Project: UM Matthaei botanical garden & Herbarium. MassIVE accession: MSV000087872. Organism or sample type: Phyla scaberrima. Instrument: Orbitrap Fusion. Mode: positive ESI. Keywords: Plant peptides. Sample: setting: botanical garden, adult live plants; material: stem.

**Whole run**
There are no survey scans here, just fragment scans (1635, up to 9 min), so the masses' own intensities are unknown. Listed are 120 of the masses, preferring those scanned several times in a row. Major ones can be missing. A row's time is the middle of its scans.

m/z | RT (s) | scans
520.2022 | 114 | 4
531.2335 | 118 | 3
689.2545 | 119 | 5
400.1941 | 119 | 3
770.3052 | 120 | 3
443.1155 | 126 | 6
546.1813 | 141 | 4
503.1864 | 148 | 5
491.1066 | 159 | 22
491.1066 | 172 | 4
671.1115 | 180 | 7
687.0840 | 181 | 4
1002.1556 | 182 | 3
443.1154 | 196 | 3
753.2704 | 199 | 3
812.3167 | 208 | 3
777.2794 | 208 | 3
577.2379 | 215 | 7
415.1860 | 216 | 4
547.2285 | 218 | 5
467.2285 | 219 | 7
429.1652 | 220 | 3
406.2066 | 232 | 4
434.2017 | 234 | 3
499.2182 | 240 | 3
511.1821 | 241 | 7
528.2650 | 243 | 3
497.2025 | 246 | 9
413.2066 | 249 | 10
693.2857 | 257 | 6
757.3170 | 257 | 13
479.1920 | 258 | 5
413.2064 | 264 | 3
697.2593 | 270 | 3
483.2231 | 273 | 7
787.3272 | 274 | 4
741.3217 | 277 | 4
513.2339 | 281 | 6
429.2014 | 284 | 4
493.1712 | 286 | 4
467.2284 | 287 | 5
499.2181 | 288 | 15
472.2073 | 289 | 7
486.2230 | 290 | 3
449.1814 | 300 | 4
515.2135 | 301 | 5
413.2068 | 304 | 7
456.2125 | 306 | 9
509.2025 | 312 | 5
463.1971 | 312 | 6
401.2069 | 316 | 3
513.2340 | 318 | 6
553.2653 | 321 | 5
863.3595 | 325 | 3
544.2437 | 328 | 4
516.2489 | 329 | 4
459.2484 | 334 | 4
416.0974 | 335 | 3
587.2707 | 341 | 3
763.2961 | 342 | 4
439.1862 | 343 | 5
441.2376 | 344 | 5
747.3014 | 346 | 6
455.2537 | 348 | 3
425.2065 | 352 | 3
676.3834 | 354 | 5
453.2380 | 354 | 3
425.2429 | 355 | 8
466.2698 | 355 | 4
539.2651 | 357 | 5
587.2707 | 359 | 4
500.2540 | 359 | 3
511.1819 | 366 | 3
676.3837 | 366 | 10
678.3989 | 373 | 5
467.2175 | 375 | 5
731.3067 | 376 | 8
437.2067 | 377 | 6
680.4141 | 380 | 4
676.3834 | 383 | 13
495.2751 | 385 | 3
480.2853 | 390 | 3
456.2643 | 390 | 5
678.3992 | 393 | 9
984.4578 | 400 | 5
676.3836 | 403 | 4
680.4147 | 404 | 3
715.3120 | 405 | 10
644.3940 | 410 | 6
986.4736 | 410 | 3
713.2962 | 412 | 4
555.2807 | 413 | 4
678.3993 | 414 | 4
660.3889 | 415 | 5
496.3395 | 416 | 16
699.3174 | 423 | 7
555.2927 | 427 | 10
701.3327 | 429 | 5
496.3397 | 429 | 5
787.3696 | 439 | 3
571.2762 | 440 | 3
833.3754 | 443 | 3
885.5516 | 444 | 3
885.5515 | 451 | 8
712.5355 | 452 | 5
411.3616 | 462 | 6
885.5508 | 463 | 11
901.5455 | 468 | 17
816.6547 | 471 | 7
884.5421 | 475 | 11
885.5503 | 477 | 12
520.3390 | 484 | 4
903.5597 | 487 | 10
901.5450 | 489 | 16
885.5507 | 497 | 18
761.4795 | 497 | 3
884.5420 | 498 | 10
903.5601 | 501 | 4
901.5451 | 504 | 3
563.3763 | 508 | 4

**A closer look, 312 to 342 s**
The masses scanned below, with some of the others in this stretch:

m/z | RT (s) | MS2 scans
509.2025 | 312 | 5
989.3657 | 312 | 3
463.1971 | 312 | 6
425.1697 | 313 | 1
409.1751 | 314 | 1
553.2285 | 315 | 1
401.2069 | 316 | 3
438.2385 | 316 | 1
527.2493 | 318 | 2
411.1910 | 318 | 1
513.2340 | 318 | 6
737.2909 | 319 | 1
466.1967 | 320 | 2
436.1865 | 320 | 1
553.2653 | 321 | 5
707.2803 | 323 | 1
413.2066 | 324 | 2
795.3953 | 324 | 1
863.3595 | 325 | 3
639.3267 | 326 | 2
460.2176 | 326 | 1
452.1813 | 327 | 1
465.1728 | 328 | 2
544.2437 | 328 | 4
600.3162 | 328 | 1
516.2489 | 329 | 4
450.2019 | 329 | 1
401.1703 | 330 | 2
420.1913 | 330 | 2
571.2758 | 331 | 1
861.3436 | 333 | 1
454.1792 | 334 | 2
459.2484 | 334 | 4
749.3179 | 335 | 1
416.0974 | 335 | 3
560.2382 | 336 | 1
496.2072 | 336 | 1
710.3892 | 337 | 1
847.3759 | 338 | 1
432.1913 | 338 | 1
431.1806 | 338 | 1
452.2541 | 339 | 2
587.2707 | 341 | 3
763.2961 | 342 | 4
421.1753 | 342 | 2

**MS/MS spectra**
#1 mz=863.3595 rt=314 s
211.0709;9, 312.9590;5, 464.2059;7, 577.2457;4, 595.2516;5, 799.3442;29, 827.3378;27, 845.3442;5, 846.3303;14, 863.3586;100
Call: Losses from the precursor: 2 H2O to 827.3378, CH2O2 + H2O to 799.3442.

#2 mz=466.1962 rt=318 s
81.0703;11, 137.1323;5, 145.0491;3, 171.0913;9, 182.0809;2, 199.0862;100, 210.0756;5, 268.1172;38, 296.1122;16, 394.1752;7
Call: Fragments with one fitting formula: 171.0913 C11H11N2+, 137.1323 C10H17+. Formula candidates: C25H28N3O6+ 0.17.

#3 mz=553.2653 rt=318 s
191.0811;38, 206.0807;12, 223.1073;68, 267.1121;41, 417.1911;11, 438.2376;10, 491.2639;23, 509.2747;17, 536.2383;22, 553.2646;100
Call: Losses from the precursor: NH3 to 536.2383, CO2 to 509.2747. Fragments: 491.2639 C28H35N4O4+, 267.1121 C16H15N2O2+, 223.1073 C11H15N2O3+, 191.0811 C10H11N2O2+. Likely formula C29H36N4O7 ([M+H]+, ion C29H37N4O7+).

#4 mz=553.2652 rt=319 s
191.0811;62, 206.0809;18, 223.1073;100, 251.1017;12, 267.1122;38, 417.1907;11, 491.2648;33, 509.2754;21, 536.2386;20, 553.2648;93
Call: Losses from the precursor: NH3 to 536.2386, CO2 to 509.2754. Fragments: 491.2648 C28H35N4O4+, 267.1122 C16H15N2O2+, 223.1073 C11H15N2O3+, 191.0811 C10H11N2O2+. Likely formula C29H36N4O7 ([M+H]+, ion C29H37N4O7+).

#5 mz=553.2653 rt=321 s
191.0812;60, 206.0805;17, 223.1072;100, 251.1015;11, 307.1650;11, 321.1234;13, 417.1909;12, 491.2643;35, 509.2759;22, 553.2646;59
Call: Losses from the precursor: CO2 to 509.2759. Fragment formulas: 491.2643 C28H35N4O4+, 223.1072 C11H15N2O3+, 191.0812 C10H11N2O2+. Likely formula C29H36N4O7 ([M+H]+, ion C29H37N4O7+).

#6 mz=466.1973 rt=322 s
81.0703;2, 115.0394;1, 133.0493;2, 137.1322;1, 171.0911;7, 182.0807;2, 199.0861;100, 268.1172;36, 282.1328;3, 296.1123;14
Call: Ion formula probably C25H28N3O6+. Another ion of the same compound would help confirm this.

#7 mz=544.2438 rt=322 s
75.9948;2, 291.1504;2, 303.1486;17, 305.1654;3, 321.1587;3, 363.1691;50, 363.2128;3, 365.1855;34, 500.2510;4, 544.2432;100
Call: Likely formula C31H33N3O6 ([M+H]+, ion C31H34N3O6+). A better scan would help confirm this.

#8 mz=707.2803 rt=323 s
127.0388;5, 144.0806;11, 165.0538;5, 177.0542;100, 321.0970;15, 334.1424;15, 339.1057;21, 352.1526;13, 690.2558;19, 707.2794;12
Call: Assigned product ions: 334.1424 C21H20NO3+, 321.0970 C16H17O7+, 177.0542 C10H9O3+, 144.0806 C10H10N+. Likely formula C37H42N2O12 ([M+H]+, ion C37H43N2O12+). Likely class: Prenol lipids.
Candidates for C37H42N2O12 [M+H]+, with the chance of each:
C=CC1C(OC2OC(COC(=O)C=Cc3ccc(O)c(OC)c3)C(O)C(O)C2O)OC=C(C(=O)OC)C1CC1NCCc2c1[nH]c1ccccc21 (in silico), p=0.09
C=CC1C(OC2OC(CO)C(O)C(O)C2OC(=O)C=Cc2ccc(O)c(OC)c2)OC=C(C(=O)OC)C1CC1NCCc2c1[nH]c1ccccc21 (in silico), p=0.05
none of these, p=0.86

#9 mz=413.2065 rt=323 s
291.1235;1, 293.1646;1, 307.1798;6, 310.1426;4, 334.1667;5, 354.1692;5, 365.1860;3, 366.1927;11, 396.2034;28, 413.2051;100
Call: Assigned ions: 354.1692 C21H24NO4+, 307.1798 C20H23N2O+. The ion is C23H29N2O5+.

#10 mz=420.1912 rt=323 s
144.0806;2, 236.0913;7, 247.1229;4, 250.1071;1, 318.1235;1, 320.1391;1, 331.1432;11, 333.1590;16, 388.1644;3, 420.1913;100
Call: Fragments: 333.1590 C21H21N2O2+, 331.1432 C21H19N2O2+, 247.1229 C17H15N2+, 236.0913 C12H14NO4+. Likely formula C24H25N3O4 ([M+H]+, ion C24H26N3O4+).

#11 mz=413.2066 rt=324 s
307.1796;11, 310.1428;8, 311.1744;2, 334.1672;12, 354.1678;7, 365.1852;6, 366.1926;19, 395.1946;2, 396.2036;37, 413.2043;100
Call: Peaks explained: 310.1428 C19H20NO3+, 307.1796 C20H23N2O+. Likely formula C23H28N2O5 ([M+H]+, ion C23H29N2O5+).

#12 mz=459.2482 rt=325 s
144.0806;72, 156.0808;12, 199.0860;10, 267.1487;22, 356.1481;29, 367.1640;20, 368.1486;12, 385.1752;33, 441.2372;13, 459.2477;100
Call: Peaks explained: 385.1752 C21H25N2O5+, 356.1481 C20H22NO5+, 144.0806 C10H10N+. Likely formula C25H34N2O6 ([M+H]+, ion C25H35N2O6+).

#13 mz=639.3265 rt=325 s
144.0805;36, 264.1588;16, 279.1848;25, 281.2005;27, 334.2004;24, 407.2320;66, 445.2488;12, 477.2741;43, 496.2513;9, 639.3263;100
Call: Losses from the precursor: C6H10O5 to 477.2741. Fragments with one fitting formula: 144.0805 C10H10N+. Formula candidates: C35H47N2O9+ 0.22.

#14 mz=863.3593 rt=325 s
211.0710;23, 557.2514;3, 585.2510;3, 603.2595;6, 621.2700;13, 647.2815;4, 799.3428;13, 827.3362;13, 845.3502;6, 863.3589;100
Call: Losses from the precursor: H2O to 845.3502, 2 H2O to 827.3362, CH2O2 + H2O to 799.3428.

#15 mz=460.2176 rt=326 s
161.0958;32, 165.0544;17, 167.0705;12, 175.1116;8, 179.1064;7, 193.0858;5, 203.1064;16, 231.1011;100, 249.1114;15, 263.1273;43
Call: Fragments: 263.1273 C15H19O4+, 231.1011 C14H15O3+. Likely formula C21H30O10 ([M+NH4]+, ion C21H34NO10+).

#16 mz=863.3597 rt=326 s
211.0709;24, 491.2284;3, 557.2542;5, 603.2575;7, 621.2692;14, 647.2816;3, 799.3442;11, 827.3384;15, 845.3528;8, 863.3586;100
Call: Losses from the precursor: 2 H2O to 827.3384, CH2O2 + H2O to 799.3442.

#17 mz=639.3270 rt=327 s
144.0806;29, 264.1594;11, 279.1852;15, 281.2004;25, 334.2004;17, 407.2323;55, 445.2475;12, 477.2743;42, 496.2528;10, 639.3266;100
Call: Losses from the precursor: C6H10O5 to 477.2743. Fragments with one fitting formula: 144.0806 C10H10N+. Formula candidates: C35H47N2O9+ 0.27.

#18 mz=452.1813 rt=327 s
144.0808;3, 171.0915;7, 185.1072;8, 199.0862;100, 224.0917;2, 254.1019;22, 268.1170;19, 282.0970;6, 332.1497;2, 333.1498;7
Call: Formula candidates: C24H26N3O6+ 0.84. Top candidate: [M+H]+ of C24H25N3O6. If C24H26N3O6+: assigned product ions: 268.1170 C13H18NO5+, 254.1019 C12H16NO5+, 199.0862 C12H11N2O+, 185.1072 C12H13N2+.

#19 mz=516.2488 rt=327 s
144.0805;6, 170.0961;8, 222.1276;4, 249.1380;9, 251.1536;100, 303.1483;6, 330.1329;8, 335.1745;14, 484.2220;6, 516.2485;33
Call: Fragments with one fitting formula: 170.0961 C12H12N+, 144.0805 C10H10N+. Formula candidates: C30H34N3O5+ 0.44.

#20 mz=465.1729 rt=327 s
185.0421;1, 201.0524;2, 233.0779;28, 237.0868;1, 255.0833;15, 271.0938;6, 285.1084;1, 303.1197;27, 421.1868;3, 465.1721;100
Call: Appears at about the same time as scan 15, and together they fit one molecule, C21H30O10, as [M+NH4]+ there and [M+Na]+ here. That would make the ion C21H30NaO10+.

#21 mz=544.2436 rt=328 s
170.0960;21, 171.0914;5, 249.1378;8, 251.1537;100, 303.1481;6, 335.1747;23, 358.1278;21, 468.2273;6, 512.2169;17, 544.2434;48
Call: Losses from the precursor: CH4O to 512.2169. Likely formula C31H33N3O6 ([M+H]+, ion C31H34N3O6+).

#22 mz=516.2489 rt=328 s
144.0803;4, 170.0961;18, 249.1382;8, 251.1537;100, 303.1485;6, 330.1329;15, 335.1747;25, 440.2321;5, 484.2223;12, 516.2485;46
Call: Losses from the precursor: CH4O to 484.2223. Fragments with one fitting formula: 170.0961 C12H12N+. Formula candidates: C30H34N3O5+ 0.43.

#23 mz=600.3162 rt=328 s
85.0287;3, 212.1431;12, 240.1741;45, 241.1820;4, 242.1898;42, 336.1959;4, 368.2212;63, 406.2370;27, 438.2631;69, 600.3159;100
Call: Losses from the precursor: C6H10O5 to 438.2631. Formula candidates: C33H46NO9+ 0.77. If C33H46NO9+: assigned product ions: 438.2631 C27H36NO4+, 368.2212 C23H30NO3+.

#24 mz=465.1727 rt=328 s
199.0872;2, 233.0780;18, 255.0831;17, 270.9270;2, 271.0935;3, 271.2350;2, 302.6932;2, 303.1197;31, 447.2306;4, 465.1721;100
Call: Elutes with scan 15, and the two masses fit one molecule, C21H30O10, as [M+NH4]+ there and [M+Na]+ here. So this ion is probably C21H30NaO10+.

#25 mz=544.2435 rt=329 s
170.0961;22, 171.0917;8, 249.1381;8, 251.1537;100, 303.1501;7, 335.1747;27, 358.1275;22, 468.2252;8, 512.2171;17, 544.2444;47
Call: Losses from the precursor: CH4O to 512.2171. Assigned ions: 335.1747 C21H23N2O2+, 251.1537 C17H19N2+. Likely formula C31H33N3O6 ([M+H]+, ion C31H34N3O6+).

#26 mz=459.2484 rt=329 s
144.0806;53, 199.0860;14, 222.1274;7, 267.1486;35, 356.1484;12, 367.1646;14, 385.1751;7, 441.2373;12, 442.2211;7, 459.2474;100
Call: Assigned ions: 441.2373 C25H33N2O5+, 267.1486 C17H19N2O+, 199.0860 C12H11N2O+, 144.0806 C10H10N+. Likely formula C25H34N2O6 ([M+H]+, ion C25H35N2O6+).

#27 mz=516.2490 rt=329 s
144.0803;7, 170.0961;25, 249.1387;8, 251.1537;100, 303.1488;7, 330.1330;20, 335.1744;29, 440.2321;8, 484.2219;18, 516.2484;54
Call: Losses from the precursor: CH4O to 484.2219. Fragments with one fitting formula: 170.0961 C12H12N+, 144.0803 C10H10N+. Formula candidates: C30H34N3O5+ 0.44.

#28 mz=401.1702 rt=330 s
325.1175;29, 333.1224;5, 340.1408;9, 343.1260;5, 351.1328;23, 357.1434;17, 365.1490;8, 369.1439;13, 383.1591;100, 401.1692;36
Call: Assigned ions: 383.1591 C21H23N2O5+, 325.1175 C18H17N2O4+. Likely formula C21H24N2O6 ([M+H]+, ion C21H25N2O6+).

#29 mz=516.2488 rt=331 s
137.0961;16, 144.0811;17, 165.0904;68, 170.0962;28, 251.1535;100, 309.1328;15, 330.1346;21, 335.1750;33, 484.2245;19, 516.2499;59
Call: Fragments with one fitting formula: 170.0962 C12H12N+, 137.0961 C9H13O+.

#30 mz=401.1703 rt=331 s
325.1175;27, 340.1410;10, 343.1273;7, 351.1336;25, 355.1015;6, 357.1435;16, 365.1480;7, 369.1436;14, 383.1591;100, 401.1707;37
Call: Likely formula C21H24N2O6 ([M+H]+, ion C21H25N2O6+).

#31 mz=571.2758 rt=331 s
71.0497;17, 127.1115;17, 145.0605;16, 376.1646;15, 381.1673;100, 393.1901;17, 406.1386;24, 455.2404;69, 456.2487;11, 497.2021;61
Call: Fragments with one fitting formula: 145.0605 C5H9N2O3+, 127.1115 C8H15O+. Formula candidates: C29H39N4O8+ 0.23.

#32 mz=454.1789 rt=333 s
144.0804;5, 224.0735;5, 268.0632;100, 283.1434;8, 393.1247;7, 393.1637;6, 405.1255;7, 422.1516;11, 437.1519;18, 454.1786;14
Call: Peaks explained: 437.1519 C24H25N2O4S+, 422.1516 C23H24N3O3S+, 268.0632 C12H14NO4S+. Likely formula C24H27N3O4S ([M+H]+, ion C24H28N3O4S+).

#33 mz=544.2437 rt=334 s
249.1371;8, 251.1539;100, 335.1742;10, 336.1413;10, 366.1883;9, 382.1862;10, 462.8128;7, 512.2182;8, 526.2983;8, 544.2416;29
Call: Likely formula C31H33N3O6 ([M+H]+, ion C31H34N3O6+). A better scan would help confirm this.

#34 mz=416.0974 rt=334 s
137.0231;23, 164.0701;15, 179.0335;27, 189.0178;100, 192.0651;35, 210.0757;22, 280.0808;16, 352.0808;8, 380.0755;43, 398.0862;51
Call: Assigned ions: 398.0862 C20H16NO8+, 380.0755 C20H14NO7+. The ion is C20H18NO9+.

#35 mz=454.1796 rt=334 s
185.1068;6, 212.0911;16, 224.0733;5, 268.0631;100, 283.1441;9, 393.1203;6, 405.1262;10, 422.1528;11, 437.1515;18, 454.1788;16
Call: Losses from the precursor: CH4O to 422.1528. Fragments: 437.1515 C24H25N2O4S+, 422.1528 C23H24N3O3S+, 268.0631 C12H14NO4S+, 212.0911 C10H14NO4+. Likely formula C24H27N3O4S ([M+H]+, ion C24H28N3O4S+).

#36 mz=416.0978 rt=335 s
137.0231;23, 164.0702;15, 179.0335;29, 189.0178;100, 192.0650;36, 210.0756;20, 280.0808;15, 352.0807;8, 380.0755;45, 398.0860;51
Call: Losses from the precursor: H2O to 398.0860, 2 H2O to 380.0755. Assigned ions: 398.0860 C20H16NO8+, 380.0755 C20H14NO7+, 192.0650 C10H10NO3+, 179.0335 C9H7O4+. Likely formula C20H17NO9 ([M+H]+, ion C20H18NO9+).

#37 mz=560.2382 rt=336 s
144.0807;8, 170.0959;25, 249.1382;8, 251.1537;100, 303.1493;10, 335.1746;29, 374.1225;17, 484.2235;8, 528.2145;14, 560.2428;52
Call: Fragments with one fitting formula: 170.0959 C12H12N+, 144.0807 C10H10N+.

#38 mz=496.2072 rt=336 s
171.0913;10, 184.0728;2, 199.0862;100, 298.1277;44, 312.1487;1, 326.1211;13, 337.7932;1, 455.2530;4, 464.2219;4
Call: Likely formula C26H29N3O7 ([M+H]+, ion C26H30N3O7+). Likely class: Carboxylic acids and derivatives. A better scan would help confirm this.
Candidates for C26H29N3O7 [M+H]+, with the chance of each:
COc1cc(C=CCNC(CCC(=O)NC(Cc2c[nH]c3ccccc23)C(=O)O)C(=O)O)ccc1O (in silico), p=0.10
none of these, p=0.90

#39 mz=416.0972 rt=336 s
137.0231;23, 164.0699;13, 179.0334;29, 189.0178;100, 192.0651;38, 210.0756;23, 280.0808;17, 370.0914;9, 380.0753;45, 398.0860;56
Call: Peaks explained: 398.0860 C20H16NO8+, 380.0753 C20H14NO7+, 192.0651 C10H10NO3+. The ion is C20H18NO9+.

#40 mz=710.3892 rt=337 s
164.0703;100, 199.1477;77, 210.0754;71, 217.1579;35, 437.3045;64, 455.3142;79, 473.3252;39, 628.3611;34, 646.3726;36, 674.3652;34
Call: Losses from the precursor: CH2O2 + H2O to 646.3726.

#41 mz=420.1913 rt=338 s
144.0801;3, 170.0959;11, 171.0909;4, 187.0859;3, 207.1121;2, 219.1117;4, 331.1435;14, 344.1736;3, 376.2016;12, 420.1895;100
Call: Losses from the precursor: CO2 to 376.2016. Ion formula probably C24H26N3O4+.

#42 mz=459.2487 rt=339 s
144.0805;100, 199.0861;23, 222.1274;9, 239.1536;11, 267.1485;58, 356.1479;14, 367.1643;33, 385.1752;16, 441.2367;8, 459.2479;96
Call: Assigned product ions: 385.1752 C21H25N2O5+, 356.1479 C20H22NO5+, 267.1485 C17H19N2O+, 239.1536 C16H19N2+, 199.0861 C12H11N2O+, 144.0805 C10H10N+. Likely formula C25H34N2O6 ([M+H]+, ion C25H35N2O6+).

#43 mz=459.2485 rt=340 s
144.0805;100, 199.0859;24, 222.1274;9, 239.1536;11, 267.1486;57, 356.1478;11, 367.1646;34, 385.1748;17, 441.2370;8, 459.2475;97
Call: Assigned product ions: 267.1486 C17H19N2O+, 144.0805 C10H10N+. Likely formula C25H34N2O6 ([M+H]+, ion C25H35N2O6+).

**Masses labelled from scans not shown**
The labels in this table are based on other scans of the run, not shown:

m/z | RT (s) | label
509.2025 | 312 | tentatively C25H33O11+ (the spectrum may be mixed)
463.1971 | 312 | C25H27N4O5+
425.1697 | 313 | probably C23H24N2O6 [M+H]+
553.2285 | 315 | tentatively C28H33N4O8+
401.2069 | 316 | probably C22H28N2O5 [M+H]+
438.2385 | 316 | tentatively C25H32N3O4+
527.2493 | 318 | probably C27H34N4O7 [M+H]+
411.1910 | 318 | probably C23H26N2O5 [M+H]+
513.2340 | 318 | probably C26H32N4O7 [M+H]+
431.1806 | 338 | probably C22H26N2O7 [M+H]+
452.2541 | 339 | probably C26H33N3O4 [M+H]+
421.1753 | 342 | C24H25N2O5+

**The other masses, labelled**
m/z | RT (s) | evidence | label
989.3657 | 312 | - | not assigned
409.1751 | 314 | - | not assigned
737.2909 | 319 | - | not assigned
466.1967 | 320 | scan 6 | tentatively C25H28N3O6+
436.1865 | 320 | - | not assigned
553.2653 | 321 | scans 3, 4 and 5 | probably C29H36N4O7 [M+H]+
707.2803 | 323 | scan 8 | probably C37H42N2O12 [M+H]+
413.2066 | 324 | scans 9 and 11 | probably C23H28N2O5 [M+H]+
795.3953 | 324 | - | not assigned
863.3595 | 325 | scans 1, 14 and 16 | not assigned
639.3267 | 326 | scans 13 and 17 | not assigned
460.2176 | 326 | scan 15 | probably C21H30O10 [M+NH4]+
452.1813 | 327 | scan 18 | not assigned
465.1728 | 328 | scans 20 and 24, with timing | probably [M+Na]+ of the molecule that gives 460.2176 (C21H30O10)
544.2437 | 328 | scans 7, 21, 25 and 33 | probably C31H33N3O6 [M+H]+
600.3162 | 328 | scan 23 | not assigned
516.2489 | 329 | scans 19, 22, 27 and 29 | not assigned
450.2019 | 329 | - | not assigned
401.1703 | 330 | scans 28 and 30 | probably C21H24N2O6 [M+H]+
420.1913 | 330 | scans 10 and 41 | probably C24H25N3O4 [M+H]+
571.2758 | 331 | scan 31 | not assigned
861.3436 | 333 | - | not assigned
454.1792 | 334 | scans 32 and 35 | probably C24H27N3O4S [M+H]+
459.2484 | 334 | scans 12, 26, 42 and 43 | probably C25H34N2O6 [M+H]+
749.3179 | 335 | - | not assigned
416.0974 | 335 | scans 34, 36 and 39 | probably C20H17NO9 [M+H]+
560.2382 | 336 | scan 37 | not assigned
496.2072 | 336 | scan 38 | probably C26H29N3O7 [M+H]+
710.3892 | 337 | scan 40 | not assigned
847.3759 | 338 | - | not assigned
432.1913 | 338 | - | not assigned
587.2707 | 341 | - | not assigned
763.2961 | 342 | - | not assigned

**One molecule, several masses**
- At 326 s, 2 masses probably come from one molecule, C21H30O10: 460.2176 [M+NH4]+ and 465.1728 [M+Na]+.